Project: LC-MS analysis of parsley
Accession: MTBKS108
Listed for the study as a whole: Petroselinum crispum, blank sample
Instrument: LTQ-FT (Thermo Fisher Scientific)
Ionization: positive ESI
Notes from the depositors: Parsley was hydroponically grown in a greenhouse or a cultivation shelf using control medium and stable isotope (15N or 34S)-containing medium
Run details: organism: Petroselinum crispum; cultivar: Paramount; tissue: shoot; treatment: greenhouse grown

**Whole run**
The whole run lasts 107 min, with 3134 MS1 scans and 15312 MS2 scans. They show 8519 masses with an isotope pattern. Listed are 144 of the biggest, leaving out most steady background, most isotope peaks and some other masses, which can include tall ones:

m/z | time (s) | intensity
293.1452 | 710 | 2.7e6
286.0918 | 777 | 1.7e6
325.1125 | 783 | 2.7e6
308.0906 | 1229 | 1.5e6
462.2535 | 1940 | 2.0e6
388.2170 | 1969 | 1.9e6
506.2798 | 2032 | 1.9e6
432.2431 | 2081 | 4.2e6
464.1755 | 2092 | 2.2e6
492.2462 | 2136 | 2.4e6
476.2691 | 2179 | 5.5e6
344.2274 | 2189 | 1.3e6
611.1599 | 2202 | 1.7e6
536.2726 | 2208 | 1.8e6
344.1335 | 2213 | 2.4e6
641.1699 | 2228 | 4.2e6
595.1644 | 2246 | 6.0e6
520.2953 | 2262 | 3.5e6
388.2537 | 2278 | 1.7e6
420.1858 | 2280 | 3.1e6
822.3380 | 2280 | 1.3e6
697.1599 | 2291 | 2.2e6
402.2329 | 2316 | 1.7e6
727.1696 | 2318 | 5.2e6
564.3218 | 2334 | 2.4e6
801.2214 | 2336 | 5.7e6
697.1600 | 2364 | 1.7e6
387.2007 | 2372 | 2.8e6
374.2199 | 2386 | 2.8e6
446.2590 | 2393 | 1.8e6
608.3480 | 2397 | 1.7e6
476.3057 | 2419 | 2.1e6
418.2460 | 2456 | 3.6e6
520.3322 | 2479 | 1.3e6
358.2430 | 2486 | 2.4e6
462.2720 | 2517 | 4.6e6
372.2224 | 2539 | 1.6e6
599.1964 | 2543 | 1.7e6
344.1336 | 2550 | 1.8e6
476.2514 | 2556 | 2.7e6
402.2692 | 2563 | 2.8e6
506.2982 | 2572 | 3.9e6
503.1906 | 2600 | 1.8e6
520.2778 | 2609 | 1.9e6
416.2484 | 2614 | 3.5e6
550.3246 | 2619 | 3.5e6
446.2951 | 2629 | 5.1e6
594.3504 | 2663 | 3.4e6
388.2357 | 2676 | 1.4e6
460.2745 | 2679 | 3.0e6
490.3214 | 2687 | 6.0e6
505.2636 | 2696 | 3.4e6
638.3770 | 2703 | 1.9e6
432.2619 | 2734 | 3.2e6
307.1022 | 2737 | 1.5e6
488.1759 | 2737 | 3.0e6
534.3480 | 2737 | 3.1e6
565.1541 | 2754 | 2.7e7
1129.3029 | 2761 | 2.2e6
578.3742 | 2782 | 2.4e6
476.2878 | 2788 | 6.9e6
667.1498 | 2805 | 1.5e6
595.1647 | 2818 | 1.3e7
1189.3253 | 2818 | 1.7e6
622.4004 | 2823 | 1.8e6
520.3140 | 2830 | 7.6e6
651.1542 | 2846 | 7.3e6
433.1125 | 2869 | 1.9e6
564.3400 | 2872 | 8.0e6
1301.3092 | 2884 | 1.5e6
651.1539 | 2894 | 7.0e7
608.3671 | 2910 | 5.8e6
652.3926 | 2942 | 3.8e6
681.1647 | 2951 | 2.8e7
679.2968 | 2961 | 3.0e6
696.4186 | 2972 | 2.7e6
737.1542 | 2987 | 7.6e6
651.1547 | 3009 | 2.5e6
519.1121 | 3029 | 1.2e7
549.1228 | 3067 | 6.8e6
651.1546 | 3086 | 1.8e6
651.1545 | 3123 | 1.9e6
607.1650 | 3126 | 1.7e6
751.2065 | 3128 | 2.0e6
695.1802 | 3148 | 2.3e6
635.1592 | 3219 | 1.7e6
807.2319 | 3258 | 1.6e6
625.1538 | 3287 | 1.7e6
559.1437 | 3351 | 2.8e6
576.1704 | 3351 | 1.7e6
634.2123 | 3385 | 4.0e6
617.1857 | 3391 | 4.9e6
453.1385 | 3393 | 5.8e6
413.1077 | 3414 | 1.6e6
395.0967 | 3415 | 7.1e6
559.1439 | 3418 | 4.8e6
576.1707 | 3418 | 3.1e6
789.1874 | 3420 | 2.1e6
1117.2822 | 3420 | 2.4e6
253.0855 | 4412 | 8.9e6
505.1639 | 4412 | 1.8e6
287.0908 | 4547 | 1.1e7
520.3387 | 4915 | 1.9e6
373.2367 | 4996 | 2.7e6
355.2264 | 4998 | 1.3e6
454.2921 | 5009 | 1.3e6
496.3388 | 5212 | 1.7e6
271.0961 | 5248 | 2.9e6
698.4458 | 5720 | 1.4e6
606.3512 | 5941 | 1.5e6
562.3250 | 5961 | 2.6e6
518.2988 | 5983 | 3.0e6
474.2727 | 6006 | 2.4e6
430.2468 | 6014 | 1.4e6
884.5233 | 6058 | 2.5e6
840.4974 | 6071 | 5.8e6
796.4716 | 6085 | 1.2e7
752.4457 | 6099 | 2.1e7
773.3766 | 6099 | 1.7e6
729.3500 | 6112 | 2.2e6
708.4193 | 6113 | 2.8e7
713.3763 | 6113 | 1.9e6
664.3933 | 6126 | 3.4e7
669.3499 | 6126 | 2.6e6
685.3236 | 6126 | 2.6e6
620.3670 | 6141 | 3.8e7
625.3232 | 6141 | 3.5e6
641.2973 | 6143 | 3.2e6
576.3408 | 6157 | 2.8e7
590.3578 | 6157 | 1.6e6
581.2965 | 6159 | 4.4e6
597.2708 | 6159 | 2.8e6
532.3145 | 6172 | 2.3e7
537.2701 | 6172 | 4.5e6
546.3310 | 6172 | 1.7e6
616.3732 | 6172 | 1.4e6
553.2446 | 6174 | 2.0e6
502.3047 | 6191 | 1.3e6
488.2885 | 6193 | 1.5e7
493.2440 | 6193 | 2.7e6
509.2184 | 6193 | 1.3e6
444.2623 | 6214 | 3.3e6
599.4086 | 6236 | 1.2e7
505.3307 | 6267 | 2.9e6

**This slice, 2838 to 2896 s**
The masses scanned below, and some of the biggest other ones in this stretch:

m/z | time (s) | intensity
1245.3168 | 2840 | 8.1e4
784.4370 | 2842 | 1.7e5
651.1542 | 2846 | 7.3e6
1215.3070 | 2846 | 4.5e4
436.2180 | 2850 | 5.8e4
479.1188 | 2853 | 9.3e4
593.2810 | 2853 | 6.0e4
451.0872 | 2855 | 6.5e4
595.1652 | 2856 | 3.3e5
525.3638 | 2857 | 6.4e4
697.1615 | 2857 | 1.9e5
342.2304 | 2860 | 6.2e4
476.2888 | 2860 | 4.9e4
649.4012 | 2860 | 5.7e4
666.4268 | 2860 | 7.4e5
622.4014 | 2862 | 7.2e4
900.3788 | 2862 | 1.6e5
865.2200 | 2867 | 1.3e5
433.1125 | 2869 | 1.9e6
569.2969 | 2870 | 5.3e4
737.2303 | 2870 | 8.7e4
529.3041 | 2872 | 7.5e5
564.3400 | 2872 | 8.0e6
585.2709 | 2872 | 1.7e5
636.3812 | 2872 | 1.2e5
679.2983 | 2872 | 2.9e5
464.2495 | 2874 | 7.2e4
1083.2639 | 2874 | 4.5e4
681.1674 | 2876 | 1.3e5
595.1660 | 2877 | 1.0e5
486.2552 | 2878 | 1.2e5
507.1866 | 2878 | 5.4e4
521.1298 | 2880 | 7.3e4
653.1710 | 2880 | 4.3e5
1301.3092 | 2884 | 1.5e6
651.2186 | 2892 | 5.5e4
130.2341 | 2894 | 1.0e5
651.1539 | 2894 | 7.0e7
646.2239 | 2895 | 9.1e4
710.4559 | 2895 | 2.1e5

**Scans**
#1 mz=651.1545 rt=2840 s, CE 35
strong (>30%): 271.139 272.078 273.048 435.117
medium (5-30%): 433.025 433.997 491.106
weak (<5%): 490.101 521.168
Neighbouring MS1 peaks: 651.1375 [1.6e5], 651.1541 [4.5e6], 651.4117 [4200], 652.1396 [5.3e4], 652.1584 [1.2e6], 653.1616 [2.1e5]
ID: Best ion formula, uncertain: C29H31O17+. A better scan would help confirm this.

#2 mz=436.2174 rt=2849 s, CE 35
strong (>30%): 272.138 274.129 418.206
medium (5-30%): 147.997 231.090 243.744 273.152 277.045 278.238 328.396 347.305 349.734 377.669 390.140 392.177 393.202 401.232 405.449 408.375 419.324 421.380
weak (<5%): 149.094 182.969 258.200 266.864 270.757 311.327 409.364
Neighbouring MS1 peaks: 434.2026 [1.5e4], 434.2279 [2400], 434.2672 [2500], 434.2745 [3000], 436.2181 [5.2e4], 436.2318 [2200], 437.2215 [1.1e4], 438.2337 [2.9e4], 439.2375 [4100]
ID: Precursor loses H2O to 418.206. Formula: undetermined. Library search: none.

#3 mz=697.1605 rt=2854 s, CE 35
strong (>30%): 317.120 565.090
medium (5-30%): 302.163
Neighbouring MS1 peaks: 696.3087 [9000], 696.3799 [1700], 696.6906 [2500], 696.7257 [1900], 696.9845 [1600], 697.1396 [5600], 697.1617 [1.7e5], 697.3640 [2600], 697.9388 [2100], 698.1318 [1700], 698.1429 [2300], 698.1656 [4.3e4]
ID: Formula candidates: C24H34N4O18P+, score 0.16. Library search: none.

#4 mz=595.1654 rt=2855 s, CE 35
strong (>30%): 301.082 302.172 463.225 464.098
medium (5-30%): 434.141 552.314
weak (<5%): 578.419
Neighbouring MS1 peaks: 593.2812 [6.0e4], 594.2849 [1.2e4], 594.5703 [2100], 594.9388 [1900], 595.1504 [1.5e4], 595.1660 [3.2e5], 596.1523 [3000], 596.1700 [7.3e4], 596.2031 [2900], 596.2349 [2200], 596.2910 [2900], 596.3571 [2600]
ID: Ion formula C27H31O15+; adduct and structure open. A better scan would help confirm this.

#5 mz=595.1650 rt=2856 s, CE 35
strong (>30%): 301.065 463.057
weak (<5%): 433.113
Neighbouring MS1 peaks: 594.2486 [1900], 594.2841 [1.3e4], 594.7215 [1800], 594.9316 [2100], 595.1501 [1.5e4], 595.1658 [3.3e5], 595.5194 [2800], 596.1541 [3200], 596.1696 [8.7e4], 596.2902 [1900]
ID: Ion formula C27H31O15+; adduct and structure open.
Candidates, with the chance of each:
- Peonidin 3-O-sambubioside, COc1cc(-c2[o+]c3cc(O)cc(O)c3cc2OC2OC(CO)C(O)C(O)C2OC2OCC(O)C(O)C2O)ccc1O as [M]+: 0.06
- COc1cc(O)c2c(=O)c(OC3OCC(OC4OC(CO)C(O)C(O)C4O)C(O)C3O)c(-c3ccc(O)cc3)oc2c1 as [M+H]+: 0.05
- COc1cc(-c2[o+]c3cc(O)cc(O)c3cc2OC2OC(CO)C(OC3OC(CO)C(O)C3O)C(O)C2O)ccc1O as [M]+: 0.04
- COc1cc(-c2cc(=O)c3c(O)cc(OC4OC(CO)C(O)C(O)C4OC4OC(CO)C(O)C4O)cc3o2)ccc1O as [M+H]+: 0.04
- COc1ccc(-c2cc(=O)c3c(O)cc(OC4OC(CO)C(OC5OCC(O)C(O)C5O)C(O)C4O)cc3o2)cc1O as [M+H]+: 0.03
- other: 0.78

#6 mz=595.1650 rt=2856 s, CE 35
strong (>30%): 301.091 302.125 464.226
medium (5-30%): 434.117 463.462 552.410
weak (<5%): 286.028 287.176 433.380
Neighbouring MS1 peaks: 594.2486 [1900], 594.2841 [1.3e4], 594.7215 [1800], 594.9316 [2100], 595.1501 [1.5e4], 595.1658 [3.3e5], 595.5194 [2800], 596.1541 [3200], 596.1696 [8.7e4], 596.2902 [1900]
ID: Best ion formula, uncertain: C27H31O15+. A better scan would help confirm this. Some main peaks are unassigned, so the spectrum may be mixed.

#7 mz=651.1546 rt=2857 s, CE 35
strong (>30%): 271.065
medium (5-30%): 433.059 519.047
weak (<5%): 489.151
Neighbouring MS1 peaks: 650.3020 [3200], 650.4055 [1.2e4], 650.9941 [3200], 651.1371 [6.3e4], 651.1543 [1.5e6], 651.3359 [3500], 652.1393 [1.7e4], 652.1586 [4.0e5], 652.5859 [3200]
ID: Formula candidates: C22H36O20P+, score 0.27. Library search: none.

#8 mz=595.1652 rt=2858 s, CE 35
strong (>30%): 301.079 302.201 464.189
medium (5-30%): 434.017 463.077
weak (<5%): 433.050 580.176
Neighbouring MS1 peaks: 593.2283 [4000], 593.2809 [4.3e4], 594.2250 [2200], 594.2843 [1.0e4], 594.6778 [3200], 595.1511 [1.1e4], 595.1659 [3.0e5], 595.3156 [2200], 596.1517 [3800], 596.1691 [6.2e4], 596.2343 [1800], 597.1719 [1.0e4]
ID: Ion formula C27H31O15+; adduct and structure open. A better scan would help confirm this.

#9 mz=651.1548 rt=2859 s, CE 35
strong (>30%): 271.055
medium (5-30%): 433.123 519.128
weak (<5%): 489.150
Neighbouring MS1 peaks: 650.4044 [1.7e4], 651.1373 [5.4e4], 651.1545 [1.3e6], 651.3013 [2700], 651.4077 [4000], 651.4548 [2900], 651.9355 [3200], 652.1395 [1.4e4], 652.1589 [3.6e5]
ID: Best ion formula, uncertain: C29H35Cl2N6O3S2+. The selected precursor is its M+2 isotope peak.

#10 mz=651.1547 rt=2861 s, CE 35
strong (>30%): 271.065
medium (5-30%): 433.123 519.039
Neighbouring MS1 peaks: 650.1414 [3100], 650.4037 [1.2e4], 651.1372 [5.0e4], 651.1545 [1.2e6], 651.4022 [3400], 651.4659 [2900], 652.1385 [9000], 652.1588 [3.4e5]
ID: Best ion formula, uncertain: C29H31O17+. A better scan would help confirm this.
Candidates, with the chance of each:
- Apigenin 7-O-(6''-malonyl-apiosyl-glucoside), O=C(O)CC(=O)OCC1OC(OCC2OC(Oc3cc(O)c4c(=O)cc(-c5ccc(O)cc5)oc4c3)C(O)C(O)C2O)C(O)C1O as [M+H]+: 0.13
- O=C(O)CC(=O)OCC1OC(Oc2cc3c(O)cc(O)cc3[o+]c2-c2ccc(O)cc2)C(OC2OCC(O)C(O)C2O)C(O)C1O as [M]+: 0.05
- Malonylapiin, O=C(O)CC(=O)OCC1OC(Oc2cc(O)c3c(=O)cc(-c4ccc(O)cc4)oc3c2)C(OC2OCC(O)(CO)C2O)C(O)C1O as [M+H]+: 0.05
- other: 0.77
Peaks:
- 271.065 C8H15O10+
- 519.039 C22H15O15+

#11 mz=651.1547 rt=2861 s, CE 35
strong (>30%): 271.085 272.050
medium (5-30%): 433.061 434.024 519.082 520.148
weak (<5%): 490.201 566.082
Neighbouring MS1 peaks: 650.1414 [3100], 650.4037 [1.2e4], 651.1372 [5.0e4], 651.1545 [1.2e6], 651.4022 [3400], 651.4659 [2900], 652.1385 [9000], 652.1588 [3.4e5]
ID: Best ion formula, uncertain: C29H31O17+. A better scan would help confirm this. Some main peaks are unassigned, so the spectrum may be mixed.

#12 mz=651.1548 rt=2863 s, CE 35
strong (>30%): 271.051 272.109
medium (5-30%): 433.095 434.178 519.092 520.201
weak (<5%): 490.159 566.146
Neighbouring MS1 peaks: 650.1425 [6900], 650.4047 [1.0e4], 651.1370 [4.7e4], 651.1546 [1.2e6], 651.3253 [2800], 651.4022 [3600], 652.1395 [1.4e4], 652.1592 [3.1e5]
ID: Best ion formula, uncertain: C29H31O17+. A better scan would help confirm this. Some main peaks are unassigned, so the spectrum may be mixed.

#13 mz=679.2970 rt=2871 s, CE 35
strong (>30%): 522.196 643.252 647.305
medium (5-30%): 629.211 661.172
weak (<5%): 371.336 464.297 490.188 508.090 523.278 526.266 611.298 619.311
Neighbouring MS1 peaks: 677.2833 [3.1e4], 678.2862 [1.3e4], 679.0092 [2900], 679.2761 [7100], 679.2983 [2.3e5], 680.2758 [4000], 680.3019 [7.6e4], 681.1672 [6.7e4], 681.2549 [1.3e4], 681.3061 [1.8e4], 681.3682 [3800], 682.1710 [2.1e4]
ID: Formula candidates: C35H43N4O10+, score 0.09. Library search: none.

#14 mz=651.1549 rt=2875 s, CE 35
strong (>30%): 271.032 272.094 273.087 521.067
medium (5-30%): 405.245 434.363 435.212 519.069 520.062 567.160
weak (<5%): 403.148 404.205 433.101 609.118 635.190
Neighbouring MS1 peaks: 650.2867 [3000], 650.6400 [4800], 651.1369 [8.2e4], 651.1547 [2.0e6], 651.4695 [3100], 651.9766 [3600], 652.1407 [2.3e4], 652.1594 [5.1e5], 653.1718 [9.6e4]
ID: Best ion formula, uncertain: C29H31O17+. A better scan would help confirm this.

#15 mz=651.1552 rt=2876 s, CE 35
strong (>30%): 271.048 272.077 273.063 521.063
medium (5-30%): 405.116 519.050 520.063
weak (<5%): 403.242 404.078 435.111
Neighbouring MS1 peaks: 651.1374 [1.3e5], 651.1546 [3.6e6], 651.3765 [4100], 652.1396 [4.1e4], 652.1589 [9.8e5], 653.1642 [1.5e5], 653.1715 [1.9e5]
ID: Best ion formula, uncertain: C29H31O17+. A better scan would help confirm this. Some main peaks are unassigned, so the spectrum may be mixed.

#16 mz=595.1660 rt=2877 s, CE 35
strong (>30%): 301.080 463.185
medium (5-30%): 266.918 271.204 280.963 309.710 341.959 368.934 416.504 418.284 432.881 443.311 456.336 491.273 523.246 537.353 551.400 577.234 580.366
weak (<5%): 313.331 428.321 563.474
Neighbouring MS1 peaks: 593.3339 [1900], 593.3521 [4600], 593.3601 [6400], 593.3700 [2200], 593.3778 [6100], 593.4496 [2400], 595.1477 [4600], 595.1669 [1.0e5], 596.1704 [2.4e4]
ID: Formula candidates: C19H37N2O15P2+, score 0.11. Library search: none.

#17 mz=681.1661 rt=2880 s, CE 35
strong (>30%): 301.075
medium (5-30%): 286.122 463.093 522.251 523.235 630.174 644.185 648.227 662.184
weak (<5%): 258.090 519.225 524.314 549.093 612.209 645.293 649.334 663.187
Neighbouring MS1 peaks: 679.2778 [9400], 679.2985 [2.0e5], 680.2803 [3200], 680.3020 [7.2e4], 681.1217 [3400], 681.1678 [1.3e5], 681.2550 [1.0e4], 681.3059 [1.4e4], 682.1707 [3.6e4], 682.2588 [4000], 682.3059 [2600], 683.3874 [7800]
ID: Best ion formula, uncertain: C30H33O18+.
Peaks:
- 301.075 C9H17O11+
- 463.093 C14H23O17+

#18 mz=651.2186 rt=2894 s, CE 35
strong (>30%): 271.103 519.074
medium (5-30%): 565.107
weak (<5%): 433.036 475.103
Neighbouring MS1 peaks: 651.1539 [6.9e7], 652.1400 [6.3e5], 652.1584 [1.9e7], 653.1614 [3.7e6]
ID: Formula: undetermined. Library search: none. The spectrum may be mixed.

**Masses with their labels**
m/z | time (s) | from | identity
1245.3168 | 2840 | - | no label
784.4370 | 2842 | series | probably an ethoxylated polymer, one of a series with steps of C2H4O
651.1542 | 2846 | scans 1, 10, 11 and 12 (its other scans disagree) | tentatively C29H31O17+
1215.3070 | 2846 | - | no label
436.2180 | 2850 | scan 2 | no label
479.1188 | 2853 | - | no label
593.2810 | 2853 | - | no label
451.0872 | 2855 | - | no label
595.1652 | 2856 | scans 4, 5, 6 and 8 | probably C27H31O15+
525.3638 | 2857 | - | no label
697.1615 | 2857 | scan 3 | no label
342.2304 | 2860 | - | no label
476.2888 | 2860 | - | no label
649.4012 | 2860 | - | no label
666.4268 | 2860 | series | probably an ethoxylated polymer, one of a series with steps of C2H4O
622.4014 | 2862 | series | probably an ethoxylated polymer, one of a series with steps of C2H4O
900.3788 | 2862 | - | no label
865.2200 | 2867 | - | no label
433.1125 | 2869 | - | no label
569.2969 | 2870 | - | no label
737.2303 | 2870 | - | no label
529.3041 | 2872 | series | probably an ethoxylated polymer, one of a series with steps of C2H4O
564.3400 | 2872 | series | probably an ethoxylated polymer, one of a series with steps of C2H4O
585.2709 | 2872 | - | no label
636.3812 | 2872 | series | probably an ethoxylated polymer, one of a series with steps of C2H4O
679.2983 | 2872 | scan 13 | no label
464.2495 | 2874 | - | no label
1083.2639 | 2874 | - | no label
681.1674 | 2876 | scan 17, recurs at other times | tentatively C30H33O18+ (perhaps background, or a peak's tail)
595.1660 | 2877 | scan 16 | no label
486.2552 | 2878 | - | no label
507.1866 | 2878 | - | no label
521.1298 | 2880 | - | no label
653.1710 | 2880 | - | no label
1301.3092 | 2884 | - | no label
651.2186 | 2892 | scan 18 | no label
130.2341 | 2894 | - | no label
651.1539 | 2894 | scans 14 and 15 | tentatively C29H31O17+
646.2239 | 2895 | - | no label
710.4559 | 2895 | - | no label